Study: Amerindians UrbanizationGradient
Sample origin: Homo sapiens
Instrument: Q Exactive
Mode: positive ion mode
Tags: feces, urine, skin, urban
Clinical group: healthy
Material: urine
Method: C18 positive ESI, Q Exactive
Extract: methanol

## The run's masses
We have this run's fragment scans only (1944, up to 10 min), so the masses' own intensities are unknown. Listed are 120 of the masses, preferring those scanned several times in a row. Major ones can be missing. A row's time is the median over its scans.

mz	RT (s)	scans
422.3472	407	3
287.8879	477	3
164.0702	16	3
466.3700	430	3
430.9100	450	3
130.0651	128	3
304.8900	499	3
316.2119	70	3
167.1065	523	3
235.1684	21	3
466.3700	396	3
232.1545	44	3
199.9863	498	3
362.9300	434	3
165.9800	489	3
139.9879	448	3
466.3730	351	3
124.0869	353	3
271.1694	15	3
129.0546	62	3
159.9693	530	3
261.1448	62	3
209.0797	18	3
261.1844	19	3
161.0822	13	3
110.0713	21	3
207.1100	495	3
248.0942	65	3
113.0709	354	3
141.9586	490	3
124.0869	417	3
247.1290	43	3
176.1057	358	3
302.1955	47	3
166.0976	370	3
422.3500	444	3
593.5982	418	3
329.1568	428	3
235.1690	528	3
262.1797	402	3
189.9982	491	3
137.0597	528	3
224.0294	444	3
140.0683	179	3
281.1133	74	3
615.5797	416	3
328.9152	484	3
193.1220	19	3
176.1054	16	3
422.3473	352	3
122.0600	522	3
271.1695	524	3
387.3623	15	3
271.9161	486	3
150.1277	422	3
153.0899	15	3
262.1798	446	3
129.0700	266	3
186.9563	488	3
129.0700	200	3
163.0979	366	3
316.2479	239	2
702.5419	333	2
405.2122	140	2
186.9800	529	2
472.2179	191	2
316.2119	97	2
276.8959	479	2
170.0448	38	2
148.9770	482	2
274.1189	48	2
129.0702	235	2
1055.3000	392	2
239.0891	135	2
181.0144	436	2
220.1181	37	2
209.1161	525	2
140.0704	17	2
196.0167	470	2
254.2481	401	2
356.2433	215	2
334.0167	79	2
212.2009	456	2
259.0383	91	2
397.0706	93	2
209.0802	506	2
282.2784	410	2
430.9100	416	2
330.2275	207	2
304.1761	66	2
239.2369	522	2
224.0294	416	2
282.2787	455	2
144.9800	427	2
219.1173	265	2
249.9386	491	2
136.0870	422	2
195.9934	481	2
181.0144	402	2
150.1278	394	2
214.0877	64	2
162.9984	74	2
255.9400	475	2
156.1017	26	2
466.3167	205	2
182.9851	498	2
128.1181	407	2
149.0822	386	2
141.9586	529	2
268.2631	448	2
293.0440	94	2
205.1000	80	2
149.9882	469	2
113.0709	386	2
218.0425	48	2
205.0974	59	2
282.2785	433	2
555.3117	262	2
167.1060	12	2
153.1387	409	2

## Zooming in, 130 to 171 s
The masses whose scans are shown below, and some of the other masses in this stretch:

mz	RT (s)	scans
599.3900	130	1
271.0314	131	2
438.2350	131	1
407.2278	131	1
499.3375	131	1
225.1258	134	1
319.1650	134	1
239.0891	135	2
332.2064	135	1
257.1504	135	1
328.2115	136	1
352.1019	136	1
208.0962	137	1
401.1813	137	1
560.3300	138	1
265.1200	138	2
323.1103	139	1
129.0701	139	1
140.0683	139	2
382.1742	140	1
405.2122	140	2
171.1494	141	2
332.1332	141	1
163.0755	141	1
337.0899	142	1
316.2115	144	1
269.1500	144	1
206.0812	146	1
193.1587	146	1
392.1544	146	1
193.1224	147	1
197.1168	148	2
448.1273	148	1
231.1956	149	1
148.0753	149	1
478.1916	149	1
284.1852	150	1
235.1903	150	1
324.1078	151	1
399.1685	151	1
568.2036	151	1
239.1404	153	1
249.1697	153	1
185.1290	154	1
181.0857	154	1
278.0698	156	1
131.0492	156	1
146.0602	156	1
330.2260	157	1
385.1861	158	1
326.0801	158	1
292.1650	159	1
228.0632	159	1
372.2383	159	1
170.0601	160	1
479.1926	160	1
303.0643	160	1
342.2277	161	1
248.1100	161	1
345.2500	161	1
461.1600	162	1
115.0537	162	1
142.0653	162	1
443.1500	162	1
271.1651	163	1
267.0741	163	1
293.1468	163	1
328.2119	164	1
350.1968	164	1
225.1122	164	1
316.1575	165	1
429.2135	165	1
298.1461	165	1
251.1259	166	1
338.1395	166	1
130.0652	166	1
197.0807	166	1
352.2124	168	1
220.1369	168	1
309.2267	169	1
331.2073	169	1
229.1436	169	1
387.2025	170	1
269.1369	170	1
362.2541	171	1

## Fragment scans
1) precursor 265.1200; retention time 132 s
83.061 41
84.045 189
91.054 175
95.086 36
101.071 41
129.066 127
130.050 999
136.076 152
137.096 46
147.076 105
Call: Level 2: Phenylacetylglutamine | C13H16N2O4 | [M+H]+ | NC(=O)CCC(NC(=O)Cc1ccccc1)C(=O)O.
Peaks:
  m/z 83.061 C4H7N2+ (C9H10O4 lost)
  m/z 84.045 C4H6NO+ (C9H11NO3 lost)
  m/z 91.054 C7H7+ benzyl/tropylium
  m/z 101.071 C4H9N2O+ (C9H8O3 lost)
  m/z 129.066 C5H9N2O2+ (C8H8O2 lost)
  m/z 130.050 C5H8NO3+ (*C(CCC(N)=O)C(=O)O)
  m/z 136.076 C8H10NO+ (*NC(=O)Cc1ccccc1)
  m/z 147.076 C5H11N2O3+ (*NC(CCC(N)=O)C(=O)O)

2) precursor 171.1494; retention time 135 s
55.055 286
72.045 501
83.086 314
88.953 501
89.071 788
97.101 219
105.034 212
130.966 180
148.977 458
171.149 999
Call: Ion formula C9H19N2O+; adduct and structure open.
Peaks:
  m/z 55.055 C4H7+ (C5H12N2O lost)
  m/z 72.045 C3H6NO+ (C6H13N lost)
  m/z 83.086 C6H11+ (C3H8N2O lost)
  m/z 89.071 C3H9N2O+ (C6H10 lost)
  m/z 97.101 C7H13+ (C2H6N2O lost)
  m/z 171.149 precursor
Ranked candidates for C9H18N2O [M+H]+:
  3-Cyclohexyl-1,1-dimethylurea, CN(C)C(=O)NC1CCCCC1: 0.36
  none of these: 0.64

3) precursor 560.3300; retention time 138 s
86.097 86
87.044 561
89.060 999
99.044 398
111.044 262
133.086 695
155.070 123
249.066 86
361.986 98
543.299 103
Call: Likely formula C24H46O13 ([M+NH4]+, ion C24H50NO13+). This scan alone may not settle the call.
Peaks:
  m/z 87.044 C4H7O2+
  m/z 89.060 C4H9O2+
  m/z 99.044 C5H7O2+
  m/z 111.044 C6H7O2+
  m/z 133.086 C6H13O3+
  m/z 155.070 C8H11O3+
  m/z 543.299 C24H47O13+ (NH3 lost)

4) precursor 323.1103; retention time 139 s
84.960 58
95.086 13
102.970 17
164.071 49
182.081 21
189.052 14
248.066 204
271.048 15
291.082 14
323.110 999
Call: Tentative composition C14H20NaO7+. Another ion of the same compound would help confirm this.
Peaks:
  m/z 95.086 C7H11+
  m/z 189.052 C9H10NaO3+ (C5H10O4 lost)
  m/z 248.066 C11H13NaO5+•
  m/z 323.110 precursor

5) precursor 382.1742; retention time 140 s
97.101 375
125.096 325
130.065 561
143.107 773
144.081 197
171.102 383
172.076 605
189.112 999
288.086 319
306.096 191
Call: Fragments with one fitting formula: 144.081 C10H10N+, 130.065 C9H8N+, 97.101 C7H13+. Possible markers: 130.065 (indole methylene).

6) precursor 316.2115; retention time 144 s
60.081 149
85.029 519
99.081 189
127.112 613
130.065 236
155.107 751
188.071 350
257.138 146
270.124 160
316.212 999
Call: acylcarnitine; CAR 9:1;O; C16H29NO5; [M+H]+.
Peaks:
  m/z 60.081 C3H10N+
  m/z 85.029 C4H5O2+
  m/z 99.081 C6H11O+
  m/z 127.112 C8H15O+ (C8H15NO4 lost)
  m/z 130.065 C9H8N+
  m/z 155.107 C9H15O2+ (C7H15NO3 lost)
  m/z 257.138 C13H21O5+ (C3H9N lost)
  m/z 316.212 precursor

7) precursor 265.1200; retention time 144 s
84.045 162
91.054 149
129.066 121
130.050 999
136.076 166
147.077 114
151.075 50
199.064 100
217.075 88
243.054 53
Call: [M+H]+ of Phenylacetylglutamine (C13H16N2O4); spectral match. c1cccc(CC(=O)NC(CCC(N)=O)C(=O)O)c1. Class: Organic acids and derivatives / Carboxylic acids and derivatives.
Peaks:
  m/z 84.045 C4H6NO+ (C9H11NO3 lost)
  m/z 91.054 C7H7+ benzyl/tropylium
  m/z 129.066 C5H9N2O2+ (C8H8O2 lost)
  m/z 130.050 C5H8NO3+ (*C(CCC(N)=O)C(=O)O)
  m/z 136.076 C8H10NO+ (*NC(=O)Cc1ccccc1)
  m/z 147.077 C5H11N2O3+ (*NC(CCC(N)=O)C(=O)O)

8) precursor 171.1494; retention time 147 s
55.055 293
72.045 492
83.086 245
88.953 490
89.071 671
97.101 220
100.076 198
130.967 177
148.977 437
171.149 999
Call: Ion formula C9H19N2O+; adduct and structure open.
Peaks:
  m/z 55.055 C4H7+ (C5H12N2O lost)
  m/z 72.045 C3H6NO+ (C6H13N lost)
  m/z 83.086 C6H11+ (C3H8N2O lost)
  m/z 89.071 C3H9N2O+ (C6H10 lost)
  m/z 97.101 C7H13+ (C2H6N2O lost)
  m/z 100.076 C5H10NO+ (C4H9N lost)
  m/z 171.149 precursor
Ranked candidates for C9H18N2O [M+H]+:
  3-Cyclohexyl-1,1-dimethylurea, CN(C)C(=O)NC1CCCCC1: 0.36
  none of these: 0.64

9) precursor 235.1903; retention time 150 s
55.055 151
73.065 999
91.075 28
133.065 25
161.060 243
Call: Likely formula C12H26O4 ([M+H]+, ion C12H27O4+).
Peaks:
  m/z 55.055 C4H7+
  m/z 73.065 C4H9O+ (C8H18O3 lost)
Ranked candidates for C12H26O4 [M+H]+:
  4-[4-(4-hydroxybutoxy)butoxy]butan-1-ol, OCCCCOCCCCOCCCCO: 0.12
  none of these: 0.88

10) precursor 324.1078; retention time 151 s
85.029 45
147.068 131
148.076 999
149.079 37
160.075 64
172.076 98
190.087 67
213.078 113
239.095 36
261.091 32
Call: Likely formula C15H17NO7 ([M+H]+, ion C15H18NO7+).
Peaks:
  m/z 85.029 C4H5O2+
  m/z 147.068 C9H9NO+•
  m/z 148.076 C9H10NO+ (C6H8O6 lost)
  m/z 160.075 C10H10NO+ (C5H8O6 lost)
  m/z 172.076 C11H10NO+ (C4H8O6 lost)
  m/z 190.087 C11H12NO2+ (C4H6O5 lost)
  m/z 213.078 C13H11NO2+•

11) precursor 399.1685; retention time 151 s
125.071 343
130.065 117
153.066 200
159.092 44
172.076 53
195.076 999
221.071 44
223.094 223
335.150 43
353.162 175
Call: Likely formula C20H22N4O5 ([M+H]+, ion C20H23N4O5+). Class: Carboxylic acids and derivatives.
Peaks:
  m/z 125.071 C6H9N2O+
  m/z 130.065 C9H8N+
  m/z 153.066 C7H9N2O2+
  m/z 159.092 C10H11N2+
  m/z 172.076 C11H10NO+
  m/z 195.076 C9H11N2O3+
  m/z 221.071 C14H9N2O+ (C6H14N2O4 lost)
  m/z 223.094 C10H13N3O3+•
  m/z 335.150 C19H19N4O2+ (CH2O2 + H2O lost)
  m/z 353.162 C19H21N4O3+ (CH2O2 lost)
Ranked candidates for C20H22N4O5 [M+H]+:
  O=C(CC1NC(=O)C2CCCN2C1=O)NC(Cc1c[nH]c2ccccc12)C(=O)O (in silico): 0.21
  none of these: 0.79

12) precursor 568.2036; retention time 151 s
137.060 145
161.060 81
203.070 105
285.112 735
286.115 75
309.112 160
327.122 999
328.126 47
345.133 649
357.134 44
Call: Likely formula C26H30O13 ([M+NH4]+, ion C26H34NO13+).
Peaks:
  m/z 137.060 C8H9O2+
  m/z 161.060 C10H9O2+
  m/z 203.070 C12H11O3+
  m/z 285.112 C17H17O4+
  m/z 309.112 C19H17O4+
  m/z 327.122 C19H19O5+
  m/z 345.133 C19H21O6+
  m/z 357.134 C20H21O6+

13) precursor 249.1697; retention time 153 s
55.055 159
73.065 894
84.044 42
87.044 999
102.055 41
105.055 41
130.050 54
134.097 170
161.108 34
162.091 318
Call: Likely formula C12H24O5 ([M+H]+, ion C12H25O5+).
Peaks:
  m/z 55.055 C4H7+ (C8H18O5 lost)
  m/z 73.065 C4H9O+ (C8H16O4 lost)
  m/z 87.044 C4H7O2+ (C8H18O3 lost)
  m/z 105.055 C4H9O3+ (C8H16O2 lost)

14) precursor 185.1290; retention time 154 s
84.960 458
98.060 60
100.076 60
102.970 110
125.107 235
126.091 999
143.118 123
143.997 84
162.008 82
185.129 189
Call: Likely formula C9H16N2O2 ([M+H]+, ion C9H17N2O2+).
Peaks:
  m/z 98.060 C5H8NO+ (C4H9NO lost)
  m/z 100.076 C5H10NO+ (C4H7NO lost)
  m/z 125.107 C7H13N2+ (C2H4O2 lost)
  m/z 126.091 C7H12NO+ (C2H5NO lost)
  m/z 143.118 C7H15N2O+ (C2H2O lost)
  m/z 185.129 precursor
Ranked candidates for C9H16N2O2 [M+H]+:
  N-[3-(2-oxopyrrolidin-1-yl)propyl]acetamide, CC(=O)NCCCN1CCCC1=O: 0.49
  none of these: 0.51

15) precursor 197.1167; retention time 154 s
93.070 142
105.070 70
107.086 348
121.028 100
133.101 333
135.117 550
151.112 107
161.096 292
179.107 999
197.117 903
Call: [M+H]+ of Loliolide (C11H16O3); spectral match. CC1(C)CC(O)CC2(C)OC(=O)C=C12. Class: Benzofurans.
Peaks:
  m/z 93.070 C7H9+ (C4H8O3 lost)
  m/z 105.070 C8H9+ (C3H8O3 lost)
  m/z 107.086 C8H11+ (C3H6O3 lost)
  m/z 133.101 C10H13+ (CH2O2 + H2O lost)
  m/z 135.117 C10H15+ (CH2O3 lost)
  m/z 151.112 C10H15O+ (CH2O2 lost)
  m/z 161.096 C11H13O+ (2 H2O lost)
  m/z 179.107 C11H15O2+ (H2O lost)
  m/z 197.117 precursor

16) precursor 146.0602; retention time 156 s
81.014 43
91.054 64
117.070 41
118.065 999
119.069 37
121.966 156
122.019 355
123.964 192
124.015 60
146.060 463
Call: Ion formula C9H8NO+; adduct and structure open. Class: Indoles and derivatives.
Peaks:
  m/z 91.054 C7H7+ (C2HNO lost)
  m/z 118.065 C8H8N+ (CO lost)
  m/z 146.060 precursor

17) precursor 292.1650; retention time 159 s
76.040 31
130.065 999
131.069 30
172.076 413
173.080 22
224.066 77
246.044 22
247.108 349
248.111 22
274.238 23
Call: Likely formula C15H18N2O3 ([M+NH4]+, ion C15H22N3O3+).
Peaks:
  m/z 130.065 C9H8N+ (C6H14N2O3 lost)
  m/z 172.076 C11H10NO+ (C4H12N2O2 lost)
  m/z 247.108 C13H15N2O3+ (C2H7N lost)
Ranked candidates for C15H18N2O3 [M+NH4]+:
  4-[3-(1H-indol-3-yl)propanoylamino]butanoic acid, O=C(O)CCCNC(=O)CCc1c[nH]c2ccccc12 (in silico): 0.10
  ethyl 2-[3-(1H-indol-3-yl)propanoylamino]acetate, CCOC(=O)CNC(=O)CCc1c[nH]c2ccccc12: 0.03
  none of these: 0.87

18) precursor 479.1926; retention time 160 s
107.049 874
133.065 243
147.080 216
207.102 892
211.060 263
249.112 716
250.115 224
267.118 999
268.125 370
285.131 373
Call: Likely formula C24H30O10 ([M+H]+, ion C24H31O10+). This scan alone may not settle the call.
Peaks:
  m/z 107.049 C7H7O+
  m/z 133.065 C9H9O+
  m/z 147.080 C10H11O+
  m/z 207.102 C12H15O3+
  m/z 211.060 C10H11O5+
  m/z 249.112 C14H17O4+
  m/z 267.118 C21H15+
  m/z 268.125 C21H16+•

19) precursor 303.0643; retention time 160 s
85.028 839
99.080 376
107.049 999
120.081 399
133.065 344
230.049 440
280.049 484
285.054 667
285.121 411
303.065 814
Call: Ranked ion formulas (unconfirmed): C11H15N2O6S+ 0.61; C14H12ClN4O2+ 0.20. Top candidate: [M+H]+ of C11H14N2O6S. If C11H15N2O6S+: fragment formulas: 285.054 C11H13N2O5S+, 230.049 C9H12NO4S+, 133.065 C9H9O+, 120.081 C8H10N+, 107.049 C7H7O+, 99.080 C6H11O+, 85.028 C4H5O2+. Neutral losses: H2O to 285.054.

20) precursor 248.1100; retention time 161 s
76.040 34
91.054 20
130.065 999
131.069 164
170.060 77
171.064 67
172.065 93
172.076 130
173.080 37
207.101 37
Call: Ranked ion formulas (unconfirmed): C14H18NOS+ 0.23. Fragments with one fitting formula: 130.065 C9H8N+. Possible markers: 130.065 (indole methylene).

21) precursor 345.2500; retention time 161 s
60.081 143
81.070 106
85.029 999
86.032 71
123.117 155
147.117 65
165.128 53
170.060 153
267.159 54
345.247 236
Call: Ranked ion formulas (unconfirmed): C16H33N4O4+ 0.72. Top candidate: [M+H]+ of C16H32N4O4. If C16H33N4O4+: assigned ions: 170.060 C11H8NO+, 165.128 C11H17O+, 147.117 C11H15+, 123.117 C9H15+, 85.029 C4H5O2+, 81.070 C6H9+, 60.081 C3H10N+.

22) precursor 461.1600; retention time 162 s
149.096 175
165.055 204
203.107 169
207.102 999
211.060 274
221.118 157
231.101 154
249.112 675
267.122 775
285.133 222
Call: Ranked ion formulas (unconfirmed): C27H25O7+ 0.68; C19H29N2O9S+ 0.14. If C27H25O7+: assigned ions: 249.112 C14H17O4+, 231.101 C14H15O3+, 221.118 C13H17O3+, 211.060 C10H11O5+, 207.102 C12H15O3+, 203.107 C13H15O2+, 165.055 C9H9O3+, 149.096 C10H13O+.

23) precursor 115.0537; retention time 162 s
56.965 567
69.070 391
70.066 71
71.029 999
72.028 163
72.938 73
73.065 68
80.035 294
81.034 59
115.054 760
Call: Tentative composition C9H7+. May be an in-source fragment. Some main peaks are unassigned, so the spectrum may be mixed.

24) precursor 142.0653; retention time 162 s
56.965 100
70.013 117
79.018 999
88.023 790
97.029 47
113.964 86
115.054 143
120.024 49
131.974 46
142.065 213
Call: Ion formula C10H8N+; adduct and structure open. May be an in-source fragment. Some main peaks are unassigned, so the spectrum may be mixed.

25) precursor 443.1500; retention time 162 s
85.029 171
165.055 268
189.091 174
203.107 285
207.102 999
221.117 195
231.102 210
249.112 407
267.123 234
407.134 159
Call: Ranked ion formulas (unconfirmed): C27H23O6+ 0.44; C15H27N2O13+ 0.35; C18H28NaO11+ 0.15. Fragments with one fitting formula: 85.029 C4H5O2+.

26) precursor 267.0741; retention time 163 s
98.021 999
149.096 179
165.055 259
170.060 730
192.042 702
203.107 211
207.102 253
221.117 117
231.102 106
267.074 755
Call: Likely formula C13H12N2O3 ([M+Na]+, ion C13H12N2NaO3+).
Peaks:
  m/z 98.021 C2H5NNaO2+ (C11H7NO lost)
  m/z 165.055 C9H9O3+ (C4H3N2Na lost)
  m/z 170.060 C11H8NO+ (C2H4NNaO2 lost)
  m/z 192.042 C11H7NNaO+ (C2H5NO2 lost)
  m/z 267.074 precursor
Ranked candidates for C13H12N2O3 [M+Na]+:
  Indolyl-3-acryloylglycine, O=C(O)CNC(=O)C=Cc1c[nH]c2ccccc12: 0.18
  2-[3-(1H-indol-2-yl)prop-2-enoylamino]acetic acid, O=C(O)CNC(=O)C=Cc1cc2ccccc2[nH]1: 0.18
  none of these: 0.64

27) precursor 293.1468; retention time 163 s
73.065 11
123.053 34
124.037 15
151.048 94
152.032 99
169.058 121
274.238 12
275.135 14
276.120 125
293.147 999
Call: A weak lead: FA 8:1 amide of glutamine, C13H22N2O4, [M+Na]+.
Peaks:
  m/z 73.065 C4H9O+
  m/z 123.053 C4H8N2NaO+ (C9H14O3 lost)
  m/z 124.037 C4H7NNaO2+ (C9H15NO2 lost)
  m/z 151.048 C5H8N2NaO2+ (C8H14O2 lost)
  m/z 152.032 C5H7NNaO3+ (C8H15NO lost)
  m/z 169.058 C5H10N2NaO3+ (C8H12O lost)
  m/z 275.135 C13H20N2NaO3+ (H2O lost)
  m/z 276.120 C13H19NNaO4+ (NH3 lost)
  m/z 293.147 precursor

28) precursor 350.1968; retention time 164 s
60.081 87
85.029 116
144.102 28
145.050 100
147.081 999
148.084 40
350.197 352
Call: Tentative composition C19H28NO5+. Another ion of the same compound would help confirm this.
Peaks:
  m/z 85.029 C4H5O2+
  m/z 145.050 C6H9O4+
  m/z 147.081 C10H11O+
  m/z 350.197 precursor

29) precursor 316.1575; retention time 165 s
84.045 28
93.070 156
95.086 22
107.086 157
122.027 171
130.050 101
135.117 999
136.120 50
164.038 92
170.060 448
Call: Tentative composition C15H26NO4S+.
Peaks:
  m/z 93.070 C7H9+
  m/z 107.086 C8H11+
  m/z 122.027 C3H8NO2S+ (C12H18O2 lost)
  m/z 130.050 C5H8NO3+ (C10H18OS lost)
  m/z 135.117 C10H15+ (C5H11NO4S lost)
  m/z 164.038 C5H10NO3S+ (C10H16O lost)
  m/z 170.060 C11H8NO+

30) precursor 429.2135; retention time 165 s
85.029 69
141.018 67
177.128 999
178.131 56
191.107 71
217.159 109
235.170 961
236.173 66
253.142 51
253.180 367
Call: Likely formula C21H32O9 ([M+H]+, ion C21H33O9+).
Peaks:
  m/z 85.029 C4H5O2+
  m/z 141.018 C6H5O4+
  m/z 177.128 C12H17O+
  m/z 191.107 C12H15O2+
  m/z 217.159 C15H21O+
  m/z 235.170 C15H23O2+ (C6H10O7 lost)
  m/z 253.142 C14H21O4+ (C7H12O5 lost)
  m/z 253.180 C15H25O3+ (C6H8O6 lost)

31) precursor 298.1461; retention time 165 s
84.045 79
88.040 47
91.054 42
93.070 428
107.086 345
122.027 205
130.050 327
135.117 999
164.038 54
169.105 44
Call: Ranked ion formulas (unconfirmed): C15H24NO3S+ 0.50. Fragments with one fitting formula: 135.117 C10H15+, 130.050 C5H8NO3+, 107.086 C8H11+, 93.070 C7H9+, 84.045 C4H6NO+.

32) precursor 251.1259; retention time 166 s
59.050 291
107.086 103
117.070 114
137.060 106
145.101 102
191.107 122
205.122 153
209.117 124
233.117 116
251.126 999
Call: Ion formula C12H20NaO4+; adduct and structure open. Another ion of the same compound would help confirm this.
Peaks:
  m/z 59.050 C3H7O+ (C9H13NaO3 lost)
  m/z 107.086 C8H11+ (C4H9NaO4 lost)
  m/z 117.070 C9H9+
  m/z 137.060 C8H9O2+
  m/z 145.101 C11H13+
  m/z 191.107 C12H15O2+
  m/z 209.117 C12H17O3+
  m/z 251.126 precursor

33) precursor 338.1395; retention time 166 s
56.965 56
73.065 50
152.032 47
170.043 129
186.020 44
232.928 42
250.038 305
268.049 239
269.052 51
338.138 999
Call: Tentative composition C15H25NNaO4S+. Another ion of the same compound would help confirm this.

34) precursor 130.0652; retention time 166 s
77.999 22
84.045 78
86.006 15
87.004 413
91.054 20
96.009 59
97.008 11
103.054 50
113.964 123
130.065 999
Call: Ion formula C9H8N+; adduct and structure open. This scan alone may not settle the call.

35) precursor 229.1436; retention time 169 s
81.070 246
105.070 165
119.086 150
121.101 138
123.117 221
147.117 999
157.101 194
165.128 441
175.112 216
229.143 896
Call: FA 12:2;O2, C12H20O4, [M+H]+ (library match). Class: fatty acid.
Peaks:
  m/z 81.070 C6H9+ (C6H12O4 lost)
  m/z 105.070 C8H9+
  m/z 119.086 C9H11+
  m/z 121.101 C9H13+ (C3H8O4 lost)
  m/z 123.117 C9H15+ (C3H6O4 lost)
  m/z 147.117 C11H15+
  m/z 157.101 C12H13+
  m/z 165.128 C11H17O+ (CH2O2 + H2O lost)
  m/z 175.112 C12H15O+ (3 H2O lost)
  m/z 229.143 precursor

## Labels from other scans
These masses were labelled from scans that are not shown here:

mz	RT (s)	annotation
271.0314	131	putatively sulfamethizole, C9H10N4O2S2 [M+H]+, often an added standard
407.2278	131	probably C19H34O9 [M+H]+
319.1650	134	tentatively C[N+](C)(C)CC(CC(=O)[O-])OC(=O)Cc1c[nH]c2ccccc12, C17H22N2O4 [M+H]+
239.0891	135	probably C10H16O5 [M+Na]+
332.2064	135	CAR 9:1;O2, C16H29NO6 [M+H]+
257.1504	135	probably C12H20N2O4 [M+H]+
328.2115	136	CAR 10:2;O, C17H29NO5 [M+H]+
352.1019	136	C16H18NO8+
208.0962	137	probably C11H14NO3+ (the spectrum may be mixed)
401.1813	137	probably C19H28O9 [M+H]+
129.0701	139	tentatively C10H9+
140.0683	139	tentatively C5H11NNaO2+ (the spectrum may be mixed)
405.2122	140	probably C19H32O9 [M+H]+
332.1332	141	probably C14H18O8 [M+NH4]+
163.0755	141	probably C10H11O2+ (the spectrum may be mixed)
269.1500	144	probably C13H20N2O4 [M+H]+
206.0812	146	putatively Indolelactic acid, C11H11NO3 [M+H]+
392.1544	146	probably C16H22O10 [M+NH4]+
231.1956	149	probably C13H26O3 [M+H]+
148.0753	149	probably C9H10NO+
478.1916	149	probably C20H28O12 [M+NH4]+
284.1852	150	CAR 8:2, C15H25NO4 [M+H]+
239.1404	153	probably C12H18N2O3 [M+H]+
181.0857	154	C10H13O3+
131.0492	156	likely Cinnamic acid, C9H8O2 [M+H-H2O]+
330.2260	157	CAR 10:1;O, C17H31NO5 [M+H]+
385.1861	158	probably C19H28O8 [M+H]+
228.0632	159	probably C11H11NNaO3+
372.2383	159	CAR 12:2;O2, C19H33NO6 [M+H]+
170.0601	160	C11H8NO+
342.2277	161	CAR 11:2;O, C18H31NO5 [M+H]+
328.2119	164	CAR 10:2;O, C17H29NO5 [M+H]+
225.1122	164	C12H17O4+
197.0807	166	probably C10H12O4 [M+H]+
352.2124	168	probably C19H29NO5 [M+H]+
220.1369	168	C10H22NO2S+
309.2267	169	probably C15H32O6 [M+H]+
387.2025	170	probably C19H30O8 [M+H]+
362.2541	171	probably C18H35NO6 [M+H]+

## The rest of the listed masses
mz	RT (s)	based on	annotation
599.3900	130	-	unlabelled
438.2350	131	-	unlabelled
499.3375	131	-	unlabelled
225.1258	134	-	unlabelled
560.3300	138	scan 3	probably C24H46O13 [M+NH4]+
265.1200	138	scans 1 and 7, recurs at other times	putatively Phenylacetylglutamine, C13H16N2O4 [M+H]+ (perhaps background, or a peak's tail)
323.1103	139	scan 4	tentatively C14H20NaO7+
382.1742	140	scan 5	unlabelled
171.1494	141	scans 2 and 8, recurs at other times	C9H19N2O+ (perhaps background, or a peak's tail)
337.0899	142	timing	probably [M+Na]+ of the molecule that gives 332.1332 (C14H18O8)
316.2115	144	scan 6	CAR 9:1;O, C16H29NO5 [M+H]+
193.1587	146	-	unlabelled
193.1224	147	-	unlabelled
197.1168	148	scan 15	putatively Loliolide, C11H16O3 [M+H]+
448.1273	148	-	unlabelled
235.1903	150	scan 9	probably C12H26O4 [M+H]+
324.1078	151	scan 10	probably C15H17NO7 [M+H]+
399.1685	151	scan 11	probably C20H22N4O5 [M+H]+
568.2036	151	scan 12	probably C26H30O13 [M+NH4]+
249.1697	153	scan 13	probably C12H24O5 [M+H]+
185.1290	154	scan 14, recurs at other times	probably C9H16N2O2 [M+H]+ (perhaps background, or a peak's tail)
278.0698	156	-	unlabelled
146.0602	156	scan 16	C9H8NO+
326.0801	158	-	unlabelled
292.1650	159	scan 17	probably C15H18N2O3 [M+NH4]+
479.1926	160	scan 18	probably C24H30O10 [M+H]+
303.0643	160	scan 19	unlabelled
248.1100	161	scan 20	unlabelled
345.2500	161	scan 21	unlabelled
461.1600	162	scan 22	unlabelled
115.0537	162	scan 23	tentatively C9H7+ (the spectrum may be mixed)
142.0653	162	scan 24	probably C10H8N+ (the spectrum may be mixed)
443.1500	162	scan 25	unlabelled
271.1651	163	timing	probably [M+H]+ of the molecule that gives 293.1468 (tentatively FA 8:1 amide of glutamine)
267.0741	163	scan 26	probably C13H12N2O3 [M+Na]+
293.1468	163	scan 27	tentatively FA 8:1 amide of glutamine, C13H22N2O4 [M+Na]+
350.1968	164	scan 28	tentatively C19H28NO5+
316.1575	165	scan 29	tentatively C15H26NO4S+
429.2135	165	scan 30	probably C21H32O9 [M+H]+
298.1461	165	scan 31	unlabelled
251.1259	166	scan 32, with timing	probably [M+Na]+ of the molecule that gives 229.1436 (putatively FA 12:2;O2)
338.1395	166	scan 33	tentatively C15H25NNaO4S+
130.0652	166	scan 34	probably C9H8N+
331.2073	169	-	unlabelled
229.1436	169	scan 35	putatively FA 12:2;O2, C12H20O4 [M+H]+
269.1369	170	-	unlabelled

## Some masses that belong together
- At 141 s, 2 masses probably come from one molecule, C14H18O8: 332.1332 [M+NH4]+ and 337.0899 [M+Na]+.
- At 163 s, 2 masses probably come from one molecule, tentatively FA 8:1 amide of glutamine (C13H22N2O4): 293.1468 [M+Na]+ and 271.1651 [M+H]+.
- At 169 s, 2 masses probably come from one molecule, putatively FA 12:2;O2 (C12H20O4): 229.1436 [M+H]+ and 251.1259 [M+Na]+.